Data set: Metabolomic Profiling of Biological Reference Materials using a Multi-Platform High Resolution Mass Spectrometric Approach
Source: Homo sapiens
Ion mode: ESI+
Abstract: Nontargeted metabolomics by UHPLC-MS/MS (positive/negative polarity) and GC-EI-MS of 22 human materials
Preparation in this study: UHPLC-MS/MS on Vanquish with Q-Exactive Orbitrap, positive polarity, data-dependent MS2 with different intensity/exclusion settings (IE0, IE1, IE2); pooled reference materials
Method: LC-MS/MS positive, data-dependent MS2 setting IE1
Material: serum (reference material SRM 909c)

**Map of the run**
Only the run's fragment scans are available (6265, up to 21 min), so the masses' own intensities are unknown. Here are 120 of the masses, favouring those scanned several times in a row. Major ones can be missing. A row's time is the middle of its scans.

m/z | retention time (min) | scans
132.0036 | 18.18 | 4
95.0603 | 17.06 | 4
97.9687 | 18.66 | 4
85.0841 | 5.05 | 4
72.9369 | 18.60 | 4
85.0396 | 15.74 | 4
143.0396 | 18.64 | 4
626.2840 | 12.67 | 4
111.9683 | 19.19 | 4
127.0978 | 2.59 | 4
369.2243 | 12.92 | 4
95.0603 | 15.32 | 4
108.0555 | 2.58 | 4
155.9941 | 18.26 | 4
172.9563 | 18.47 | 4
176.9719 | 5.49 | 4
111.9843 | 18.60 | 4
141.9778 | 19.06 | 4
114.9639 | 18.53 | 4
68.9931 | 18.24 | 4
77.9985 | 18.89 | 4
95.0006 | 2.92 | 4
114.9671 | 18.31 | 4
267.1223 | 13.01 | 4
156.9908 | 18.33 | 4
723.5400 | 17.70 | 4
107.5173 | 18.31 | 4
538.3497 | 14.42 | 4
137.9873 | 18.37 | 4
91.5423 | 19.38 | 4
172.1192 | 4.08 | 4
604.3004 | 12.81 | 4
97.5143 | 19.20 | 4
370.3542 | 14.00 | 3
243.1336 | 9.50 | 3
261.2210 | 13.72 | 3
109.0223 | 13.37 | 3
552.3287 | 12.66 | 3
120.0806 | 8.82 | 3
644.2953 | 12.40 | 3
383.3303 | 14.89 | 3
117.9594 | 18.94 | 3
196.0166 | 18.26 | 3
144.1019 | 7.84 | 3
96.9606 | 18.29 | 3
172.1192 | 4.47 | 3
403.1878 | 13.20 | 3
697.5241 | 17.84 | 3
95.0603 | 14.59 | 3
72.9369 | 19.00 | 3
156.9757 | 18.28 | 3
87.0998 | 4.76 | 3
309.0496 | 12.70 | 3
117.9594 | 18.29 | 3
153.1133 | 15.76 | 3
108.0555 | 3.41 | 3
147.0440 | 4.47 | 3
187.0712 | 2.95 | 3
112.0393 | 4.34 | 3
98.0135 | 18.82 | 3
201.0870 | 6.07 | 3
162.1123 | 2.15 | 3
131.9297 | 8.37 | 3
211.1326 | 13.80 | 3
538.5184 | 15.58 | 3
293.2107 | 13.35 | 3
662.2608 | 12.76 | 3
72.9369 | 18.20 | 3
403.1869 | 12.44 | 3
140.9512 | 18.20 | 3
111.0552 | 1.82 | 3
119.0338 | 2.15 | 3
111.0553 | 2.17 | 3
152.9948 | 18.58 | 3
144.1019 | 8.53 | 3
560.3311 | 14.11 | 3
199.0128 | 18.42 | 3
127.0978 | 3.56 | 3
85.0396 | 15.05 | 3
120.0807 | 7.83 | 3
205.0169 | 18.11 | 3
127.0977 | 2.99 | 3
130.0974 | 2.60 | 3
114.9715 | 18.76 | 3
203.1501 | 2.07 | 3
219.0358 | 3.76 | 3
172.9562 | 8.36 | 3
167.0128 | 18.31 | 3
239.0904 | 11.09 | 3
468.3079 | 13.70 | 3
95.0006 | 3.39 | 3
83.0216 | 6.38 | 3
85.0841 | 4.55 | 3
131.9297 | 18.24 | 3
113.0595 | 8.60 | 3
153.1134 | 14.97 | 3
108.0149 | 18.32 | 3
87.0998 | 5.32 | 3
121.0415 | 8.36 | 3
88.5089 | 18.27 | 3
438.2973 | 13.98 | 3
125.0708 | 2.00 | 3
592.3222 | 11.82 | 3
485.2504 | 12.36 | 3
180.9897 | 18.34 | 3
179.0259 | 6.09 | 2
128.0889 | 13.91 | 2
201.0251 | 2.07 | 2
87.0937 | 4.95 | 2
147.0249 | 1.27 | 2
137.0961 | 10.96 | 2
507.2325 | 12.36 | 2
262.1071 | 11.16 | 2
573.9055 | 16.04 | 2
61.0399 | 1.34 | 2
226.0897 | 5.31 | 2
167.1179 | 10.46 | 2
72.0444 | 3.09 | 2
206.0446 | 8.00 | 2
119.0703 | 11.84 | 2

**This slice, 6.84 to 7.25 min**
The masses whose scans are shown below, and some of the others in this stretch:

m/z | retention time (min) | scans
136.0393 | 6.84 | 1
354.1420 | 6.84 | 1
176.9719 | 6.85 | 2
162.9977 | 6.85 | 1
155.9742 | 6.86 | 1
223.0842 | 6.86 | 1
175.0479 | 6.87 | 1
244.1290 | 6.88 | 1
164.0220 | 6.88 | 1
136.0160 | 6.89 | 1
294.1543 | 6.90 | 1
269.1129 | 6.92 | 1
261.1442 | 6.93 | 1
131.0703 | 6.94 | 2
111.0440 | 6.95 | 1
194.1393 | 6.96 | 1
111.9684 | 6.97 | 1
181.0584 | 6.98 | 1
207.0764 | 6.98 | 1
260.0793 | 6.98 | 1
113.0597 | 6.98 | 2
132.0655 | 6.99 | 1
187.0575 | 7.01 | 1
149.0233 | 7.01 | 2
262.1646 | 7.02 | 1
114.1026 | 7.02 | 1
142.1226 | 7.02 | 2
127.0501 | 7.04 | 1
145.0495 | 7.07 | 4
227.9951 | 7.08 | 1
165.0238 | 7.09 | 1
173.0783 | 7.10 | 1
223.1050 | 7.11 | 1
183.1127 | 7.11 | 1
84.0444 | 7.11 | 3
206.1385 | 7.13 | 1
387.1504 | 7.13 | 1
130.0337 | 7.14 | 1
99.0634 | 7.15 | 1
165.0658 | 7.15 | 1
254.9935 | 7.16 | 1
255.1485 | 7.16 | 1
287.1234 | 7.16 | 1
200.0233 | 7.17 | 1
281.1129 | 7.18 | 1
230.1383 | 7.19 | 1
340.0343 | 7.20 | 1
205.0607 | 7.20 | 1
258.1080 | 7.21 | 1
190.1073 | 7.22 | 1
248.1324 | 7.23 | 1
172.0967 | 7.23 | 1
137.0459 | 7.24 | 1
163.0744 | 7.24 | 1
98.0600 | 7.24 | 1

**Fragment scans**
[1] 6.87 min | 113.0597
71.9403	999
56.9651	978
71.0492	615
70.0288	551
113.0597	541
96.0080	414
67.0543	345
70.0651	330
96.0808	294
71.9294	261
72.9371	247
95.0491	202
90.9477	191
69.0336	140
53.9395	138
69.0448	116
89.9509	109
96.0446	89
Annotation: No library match. No formula scored well. Precursor loses H2O to 95.0491, C2H2O to 71.0492, CH2O2 to 67.0543. Fragments with one fitting formula: 95.0491 C6H7O+, 71.0492 C4H7O+, 70.0288 C3H4NO+, 69.0448 C3H5N2+, 69.0336 C4H5O+, 67.0543 C5H7+.

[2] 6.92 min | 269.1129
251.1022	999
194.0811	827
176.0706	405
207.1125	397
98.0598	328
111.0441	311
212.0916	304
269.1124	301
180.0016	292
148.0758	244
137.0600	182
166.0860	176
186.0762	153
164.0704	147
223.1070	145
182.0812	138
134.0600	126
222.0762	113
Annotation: Likely formula C12H16N2O5 ([M+H]+, ion C12H17N2O5+).
Peaks: 269.1124: C12H17N2O5+ (precursor); 251.1022: C12H15N2O4+ (loss of H2O); 223.1070: C11H15N2O3+ (loss of CH2O2); 222.0762: C11H12NO4+ (loss of CH5NO); 212.0916: C10H14NO4+ (loss of C2H3NO); 207.1125: C11H15N2O2+ (loss of CH2O3); 194.0811: C10H12NO3+ (loss of C2H5NO2); 186.0762: C8H12NO4+ (loss of C4H5NO); 182.0812: C9H12NO3+ (loss of C3H5NO2); 176.0706: C10H10NO2+ (loss of C2H7NO3); 166.0860: C9H12NO2+ (loss of C3H5NO3); 164.0704: C9H10NO2+ (loss of C3H7NO3); 148.0758: C9H10NO+ (loss of C3H7NO4); 137.0600: C8H9O2+ (loss of C4H8N2O3); 134.0600: C8H8NO+ (loss of C4H9NO4); 111.0441: C6H7O2+ (loss of C6H10N2O3); 98.0598: C5H8NO+ (loss of C7H9NO4)
Chance of each structure for C12H16N2O5 [M+H]+: NCC12COC(O1)C(n1ccc(=O)cc1)C(O)C2O: 0.06; CNC(=O)OC1OC=C(C(N)=O)C2CC3OC3(C)C12: 0.06; other: 0.88

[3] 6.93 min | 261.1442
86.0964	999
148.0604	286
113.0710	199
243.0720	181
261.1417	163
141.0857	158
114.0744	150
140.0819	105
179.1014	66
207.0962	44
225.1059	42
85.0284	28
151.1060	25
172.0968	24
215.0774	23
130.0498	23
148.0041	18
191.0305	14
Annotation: Likely formula C11H20N2O5 ([M+H]+, ion C11H21N2O5+). Class: Carboxylic acids and derivatives.
Peaks: 261.1417: C11H21N2O5+ (precursor); 148.0604: C5H10NO4+ (loss of C6H11NO); 113.0710: C5H9N2O+ (loss of C6H12O4); 86.0964: C5H12N+ (loss of C6H9NO5)

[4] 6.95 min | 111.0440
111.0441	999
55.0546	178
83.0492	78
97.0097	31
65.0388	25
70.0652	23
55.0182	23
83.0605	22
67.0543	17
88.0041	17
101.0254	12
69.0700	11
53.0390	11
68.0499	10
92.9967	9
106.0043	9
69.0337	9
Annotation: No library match. No formula scored well. Precursor loses CO to 83.0492, CH2O2 to 65.0388. Fragments with one fitting formula: 83.0492 C5H7O+, 69.0337 C4H5O+, 67.0543 C5H7+, 65.0388 C5H5+, 55.0546 C4H7+, 55.0182 C3H3O+, 53.0390 C4H5+.

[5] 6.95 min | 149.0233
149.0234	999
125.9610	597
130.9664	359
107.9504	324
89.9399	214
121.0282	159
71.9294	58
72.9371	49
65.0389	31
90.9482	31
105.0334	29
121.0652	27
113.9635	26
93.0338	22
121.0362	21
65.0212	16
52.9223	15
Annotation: Likely inorganic or metal-containing ion.

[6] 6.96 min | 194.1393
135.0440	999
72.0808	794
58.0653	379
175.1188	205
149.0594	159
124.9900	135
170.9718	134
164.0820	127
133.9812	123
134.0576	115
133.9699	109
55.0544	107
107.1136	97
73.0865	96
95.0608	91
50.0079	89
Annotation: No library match. No formula scored well. Fragments with one fitting formula: 95.0608 C5H7N2+, 72.0808 C4H10N+, 58.0653 C3H8N+.

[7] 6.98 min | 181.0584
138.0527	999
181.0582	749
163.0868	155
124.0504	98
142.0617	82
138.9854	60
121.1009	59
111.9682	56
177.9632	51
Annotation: Best ion formula, uncertain: C6H10N2NaO3+. This scan alone may not settle the call.
Peaks: 181.0582: C6H10N2NaO3+ (precursor); 138.0527: C5H9NNaO2+ (loss of HNCO)

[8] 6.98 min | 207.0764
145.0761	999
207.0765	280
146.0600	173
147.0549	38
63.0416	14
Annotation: Likely formula C10H10N2O3 ([M+H]+, ion C10H11N2O3+).
Peaks: 207.0765: C10H11N2O3+ (precursor); 146.0600: C9H8NO+ (loss of CH3NO2); 145.0761: C9H9N2+ (loss of CH2O3)

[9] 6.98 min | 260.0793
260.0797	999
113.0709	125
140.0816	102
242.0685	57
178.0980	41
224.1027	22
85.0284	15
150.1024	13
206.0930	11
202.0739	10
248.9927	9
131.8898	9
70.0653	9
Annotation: Best ion formula, uncertain: C10H15ClN3O3+.
Peaks: 260.0797: C10H15ClN3O3+ (precursor); 242.0685: C10H13ClN3O2+ (loss of H2O); 224.1027: C10H14N3O3+ (loss of HCl); 206.0930: C10H12N3O2+; 202.0739: C8H13ClN3O+ (loss of C2H2O2); 178.0980: C9H12N3O+ (loss of CH3ClO2); 150.1024: C8H12N3+ (loss of C2H3ClO3); 140.0816: C6H10N3O+ (loss of C4H5ClO2); 113.0709: C5H9N2O+ (loss of C5H6ClNO2); 85.0284: C4H5O2+ (loss of C6H10ClN3O); 70.0653: C4H8N+ (loss of C6H7ClN2O3)

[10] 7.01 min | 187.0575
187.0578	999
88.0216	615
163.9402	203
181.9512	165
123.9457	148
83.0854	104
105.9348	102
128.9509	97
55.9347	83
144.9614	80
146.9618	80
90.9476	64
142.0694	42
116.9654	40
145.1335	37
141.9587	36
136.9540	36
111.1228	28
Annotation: Best ion formula, uncertain: C6H12NaO5+. This spectrum alone may not be enough to confirm it.

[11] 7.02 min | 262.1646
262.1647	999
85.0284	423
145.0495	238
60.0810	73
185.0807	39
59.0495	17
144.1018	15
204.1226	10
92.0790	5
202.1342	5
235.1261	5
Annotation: Level 3: CAR 5:0;O | C12H23NO5 | [M+H]+. The places of the oxygens and of any double bond are not determined.
Peaks: 262.1647: C12H24NO5+ (precursor); 185.0807: C9H13O4+; 145.0495: C6H9O4+ (loss of C6H15NO); 85.0284: C4H5O2+ (loss of C8H19NO3); 60.0810: C3H10N+; 59.0495: C3H7O+

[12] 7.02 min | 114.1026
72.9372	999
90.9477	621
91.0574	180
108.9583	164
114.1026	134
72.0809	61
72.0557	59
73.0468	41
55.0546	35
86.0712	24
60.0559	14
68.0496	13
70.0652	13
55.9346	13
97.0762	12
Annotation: Best ion formula, uncertain: C5H12N3+. Much of the strong signal is not assigned to this ion.

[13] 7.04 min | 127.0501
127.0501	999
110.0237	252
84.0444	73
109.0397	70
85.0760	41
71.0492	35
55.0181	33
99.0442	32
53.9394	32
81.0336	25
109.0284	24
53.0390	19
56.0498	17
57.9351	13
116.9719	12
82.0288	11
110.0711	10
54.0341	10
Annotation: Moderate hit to Thymine, Cc1cnc(O)nc1O; C5H6N2O2 as [M+H]+. The formula is firmer than the structure. Belongs to Organoheterocyclic compounds > Diazines.
Peaks: 127.0501: C5H7N2O2+ (precursor); 110.0237: C5H4NO2+ (loss of NH3); 109.0397: C5H5N2O+ (loss of H2O); 84.0444: C4H6NO+ (loss of HNCO); 82.0288: C4H4NO+ (loss of CH3NO); 56.0498: C3H6N+ (loss of C2HNO2); 54.0341: C3H4N+ (loss of C2H3NO2)

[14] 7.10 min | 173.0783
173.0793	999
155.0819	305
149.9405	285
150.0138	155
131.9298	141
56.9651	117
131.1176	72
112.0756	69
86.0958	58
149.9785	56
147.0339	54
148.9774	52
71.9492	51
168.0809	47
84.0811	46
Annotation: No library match. No formula scored well.

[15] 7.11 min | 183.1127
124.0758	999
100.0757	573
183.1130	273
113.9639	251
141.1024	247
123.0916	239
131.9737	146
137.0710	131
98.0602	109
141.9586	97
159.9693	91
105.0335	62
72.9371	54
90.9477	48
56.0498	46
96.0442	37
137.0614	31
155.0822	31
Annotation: Ion formula C9H15N2O2+; adduct and structure open.
Peaks: 183.1130: C9H15N2O2+ (precursor); 141.1024: C7H13N2O+ (loss of C2H2O); 137.0710: C7H9N2O+ (loss of C2H6O); 124.0758: C7H10NO+ (loss of C2H5NO); 123.0916: C7H11N2+ (loss of C2H4O2); 105.0335: C7H5O+; 100.0757: C5H10NO+ (loss of C4H5NO); 98.0602: C5H8NO+ (loss of C4H7NO); 56.0498: C3H6N+ (loss of C6H9NO2)
Chance of each structure for C9H14N2O2 [M+H]+: CC(=O)NCCCN1CC=CC1=O (in silico): 0.09; CC#CC(=O)NCCCNC(C)=O (in silico): 0.04; other: 0.87

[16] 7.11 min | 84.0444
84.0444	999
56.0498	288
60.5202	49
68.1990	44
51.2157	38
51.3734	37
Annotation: Likely formula C4H5NO ([M+H]+, ion C4H6NO+). This scan alone may not settle the call.
Peaks: 84.0444: C4H6NO+ (precursor); 56.0498: C3H6N+ (loss of CO)
Chance of each structure for C4H5NO [M+H]+: 3-methylideneazetidin-2-one, C=C1CNC1=O: 0.07; allyl isocyanate, C=CCN=C=O: 0.04; 3-ethenylaziridin-2-one, C=CC1NC1=O: 0.03; other: 0.86

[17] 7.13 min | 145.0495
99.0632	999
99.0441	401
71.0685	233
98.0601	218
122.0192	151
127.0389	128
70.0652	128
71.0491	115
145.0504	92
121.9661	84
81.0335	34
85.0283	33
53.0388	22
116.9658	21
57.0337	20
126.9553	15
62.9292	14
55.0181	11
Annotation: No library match. No formula scored well. Precursor loses H2O to 127.0389, CH2O2 to 99.0441, C2H2O3 to 71.0491. Fragments with one fitting formula: 127.0389 C6H7O3+, 99.0441 C5H7O2+, 71.0491 C4H7O+.

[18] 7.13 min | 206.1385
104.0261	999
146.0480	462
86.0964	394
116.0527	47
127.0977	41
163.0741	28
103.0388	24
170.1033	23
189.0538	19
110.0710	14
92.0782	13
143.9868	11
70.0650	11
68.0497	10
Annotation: Best ion formula, uncertain: C9H20NO4+.

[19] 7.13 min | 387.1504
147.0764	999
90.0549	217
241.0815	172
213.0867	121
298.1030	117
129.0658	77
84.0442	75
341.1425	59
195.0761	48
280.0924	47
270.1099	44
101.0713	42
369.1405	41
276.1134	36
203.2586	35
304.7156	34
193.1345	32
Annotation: Likely formula C15H22N4O8 ([M+H]+, ion C15H23N4O8+). Class: Polypeptides.
Peaks: 369.1405: C15H21N4O7+ (loss of H2O); 298.1030: C12H16N3O6+ (loss of C3H7NO2); 280.0924: C12H14N3O5+ (loss of C3H9NO3); 241.0815: C10H13N2O5+ (loss of C5H10N2O3); 213.0867: C9H13N2O4+ (loss of C6H10N2O4); 195.0761: C9H11N2O3+ (loss of C6H12N2O5); 147.0764: C5H11N2O3+; 129.0658: C5H9N2O2+; 101.0713: C4H9N2O+; 90.0549: C3H8NO2+; 84.0442: C4H6NO+
Chance of each structure: CC(NC(=O)CNC(=O)C(CCC(=O)O)NC(=O)C1CCC(=O)N1)C(=O)O as [M+H]+ (in silico): 0.20; CC(NC(=O)CNC(=O)C(CCC(=O)O)NC(=O)C(N)CCC(=O)O)C(=O)O as [M+H-H2O]+ (in silico): 0.03; other: 0.77

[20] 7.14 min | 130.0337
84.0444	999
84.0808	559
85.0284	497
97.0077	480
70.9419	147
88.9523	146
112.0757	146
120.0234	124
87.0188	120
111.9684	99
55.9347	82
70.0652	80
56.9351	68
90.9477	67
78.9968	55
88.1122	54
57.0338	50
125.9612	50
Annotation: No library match. No formula scored well. Fragments with one fitting formula: 84.0444 C4H6NO+, 70.0652 C4H8N+, 57.0338 C3H5O+. Possible markers: 84.0444 (glutamate or glutamine fragment).

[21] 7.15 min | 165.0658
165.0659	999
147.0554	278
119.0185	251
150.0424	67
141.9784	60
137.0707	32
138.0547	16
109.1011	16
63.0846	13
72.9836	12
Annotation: Ion formula C8H9N2O2+; adduct and structure open.
Peaks: 165.0659: C8H9N2O2+ (precursor); 150.0424: C7H6N2O2+•; 147.0554: C8H7N2O+ (loss of H2O); 138.0547: C7H8NO2+ (loss of HCN); 137.0707: C7H9N2O+ (loss of CO)

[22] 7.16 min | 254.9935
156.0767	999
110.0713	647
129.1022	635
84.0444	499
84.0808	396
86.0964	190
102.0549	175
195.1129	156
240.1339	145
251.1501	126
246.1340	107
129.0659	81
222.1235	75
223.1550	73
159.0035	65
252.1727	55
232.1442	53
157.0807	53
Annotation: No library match. No formula scored well.

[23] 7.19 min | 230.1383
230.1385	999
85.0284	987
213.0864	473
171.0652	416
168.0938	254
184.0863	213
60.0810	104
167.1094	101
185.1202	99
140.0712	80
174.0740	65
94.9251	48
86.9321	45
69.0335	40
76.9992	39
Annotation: CAR 4:1, C11H19NO4, [M+H]+; acylcarnitine by its class-specific fragments. Double-bond position and branching are not determined.
Peaks: 230.1385: C11H20NO4+ (precursor); 171.0652: C8H11O4+ (loss of C3H9N); 140.0712: C7H10NO2+ (loss of C4H10O2); 85.0284: C4H5O2+ (loss of C7H15NO2); 69.0335: C4H5O+ (loss of C7H15NO3); 60.0810: C3H10N+ (loss of C8H10O4)

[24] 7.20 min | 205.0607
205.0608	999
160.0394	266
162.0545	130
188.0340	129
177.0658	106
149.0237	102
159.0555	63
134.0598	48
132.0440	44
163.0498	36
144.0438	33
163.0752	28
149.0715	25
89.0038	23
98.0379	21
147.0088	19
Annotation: Likely formula C10H8N2O3 ([M+H]+, ion C10H9N2O3+).
Peaks: 205.0608: C10H9N2O3+ (precursor); 188.0340: C10H6NO3+ (loss of NH3); 177.0658: C9H9N2O2+ (loss of CO); 163.0498: C8H7N2O2+ (loss of C2H2O); 162.0545: C9H8NO2+ (loss of HNCO); 160.0394: C9H6NO2+ (loss of CH3NO); 159.0555: C9H7N2O+ (loss of CH2O2); 149.0715: C8H9N2O+ (loss of C2O2); 149.0237: C8H5O3+ (loss of C2H4N2); 144.0438: C9H6NO+ (loss of CH3NO2); 134.0598: C8H8NO+ (loss of C2HNO2); 132.0440: C8H6NO+ (loss of C2H3NO2)

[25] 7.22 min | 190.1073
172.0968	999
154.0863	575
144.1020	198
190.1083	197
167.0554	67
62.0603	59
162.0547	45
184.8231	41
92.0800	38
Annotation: Ion formula C8H16NO4+; adduct and structure open.
Peaks: 190.1083: C8H16NO4+ (precursor); 172.0968: C8H14NO3+ (loss of H2O); 154.0863: C8H12NO2+ (loss of 2 H2O); 144.1020: C7H14NO2+ (loss of CH2O2); 62.0603: C2H8NO+ (loss of C6H8O3)

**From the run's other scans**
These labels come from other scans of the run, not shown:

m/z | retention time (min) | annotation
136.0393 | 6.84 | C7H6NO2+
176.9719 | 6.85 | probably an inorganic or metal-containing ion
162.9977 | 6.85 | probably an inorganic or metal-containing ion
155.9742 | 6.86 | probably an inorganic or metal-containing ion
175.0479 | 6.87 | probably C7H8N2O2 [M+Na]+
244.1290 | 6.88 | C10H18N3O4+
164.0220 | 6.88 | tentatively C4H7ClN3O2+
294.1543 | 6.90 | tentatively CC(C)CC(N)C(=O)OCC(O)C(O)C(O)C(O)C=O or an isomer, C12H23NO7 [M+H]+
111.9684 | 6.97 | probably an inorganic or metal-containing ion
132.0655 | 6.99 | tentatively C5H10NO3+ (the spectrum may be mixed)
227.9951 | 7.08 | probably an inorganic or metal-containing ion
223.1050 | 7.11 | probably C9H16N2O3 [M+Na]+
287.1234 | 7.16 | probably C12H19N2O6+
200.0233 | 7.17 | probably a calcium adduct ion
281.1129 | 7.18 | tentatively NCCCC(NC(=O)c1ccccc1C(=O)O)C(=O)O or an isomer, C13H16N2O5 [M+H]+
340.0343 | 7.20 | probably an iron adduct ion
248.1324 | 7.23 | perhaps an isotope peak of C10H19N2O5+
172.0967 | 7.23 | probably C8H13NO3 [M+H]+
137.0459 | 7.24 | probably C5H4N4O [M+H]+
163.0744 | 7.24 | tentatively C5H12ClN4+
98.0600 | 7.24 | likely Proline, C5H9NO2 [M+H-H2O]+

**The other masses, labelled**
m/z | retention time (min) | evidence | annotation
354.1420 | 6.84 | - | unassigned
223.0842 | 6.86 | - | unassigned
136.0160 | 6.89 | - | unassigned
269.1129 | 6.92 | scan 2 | probably C12H16N2O5 [M+H]+
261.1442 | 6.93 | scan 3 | probably C11H20N2O5 [M+H]+
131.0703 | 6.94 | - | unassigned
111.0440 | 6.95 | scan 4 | unassigned
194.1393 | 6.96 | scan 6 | unassigned
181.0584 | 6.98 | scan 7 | tentatively C6H10N2NaO3+
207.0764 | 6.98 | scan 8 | probably C10H10N2O3 [M+H]+
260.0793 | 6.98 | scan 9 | tentatively C10H15ClN3O3+
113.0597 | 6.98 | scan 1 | unassigned
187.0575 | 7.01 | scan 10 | tentatively C6H12NaO5+
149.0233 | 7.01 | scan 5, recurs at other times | probably an inorganic or metal-containing ion (perhaps background, or a peak's tail)
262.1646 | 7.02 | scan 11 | CAR 5:0;O, C12H23NO5 [M+H]+
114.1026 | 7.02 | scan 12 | tentatively C5H12N3+ (the spectrum may be mixed)
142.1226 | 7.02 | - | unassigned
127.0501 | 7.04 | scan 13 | tentatively Thymine or an isomer, C5H6N2O2 [M+H]+
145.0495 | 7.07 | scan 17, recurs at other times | unassigned (perhaps background, or a peak's tail)
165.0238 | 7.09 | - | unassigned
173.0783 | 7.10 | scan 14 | unassigned
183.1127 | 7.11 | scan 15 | C9H15N2O2+
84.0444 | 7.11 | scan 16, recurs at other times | probably C4H5NO [M+H]+ (perhaps background, or a peak's tail)
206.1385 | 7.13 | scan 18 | tentatively C9H20NO4+
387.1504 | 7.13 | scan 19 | probably C15H22N4O8 [M+H]+
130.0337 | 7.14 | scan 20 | unassigned
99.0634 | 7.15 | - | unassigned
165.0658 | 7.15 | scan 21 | C8H9N2O2+
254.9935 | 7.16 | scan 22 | unassigned
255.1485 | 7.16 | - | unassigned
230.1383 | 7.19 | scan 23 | CAR 4:1, C11H19NO4 [M+H]+
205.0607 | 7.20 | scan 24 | probably C10H8N2O3 [M+H]+
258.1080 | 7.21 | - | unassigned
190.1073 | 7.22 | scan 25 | C8H16NO4+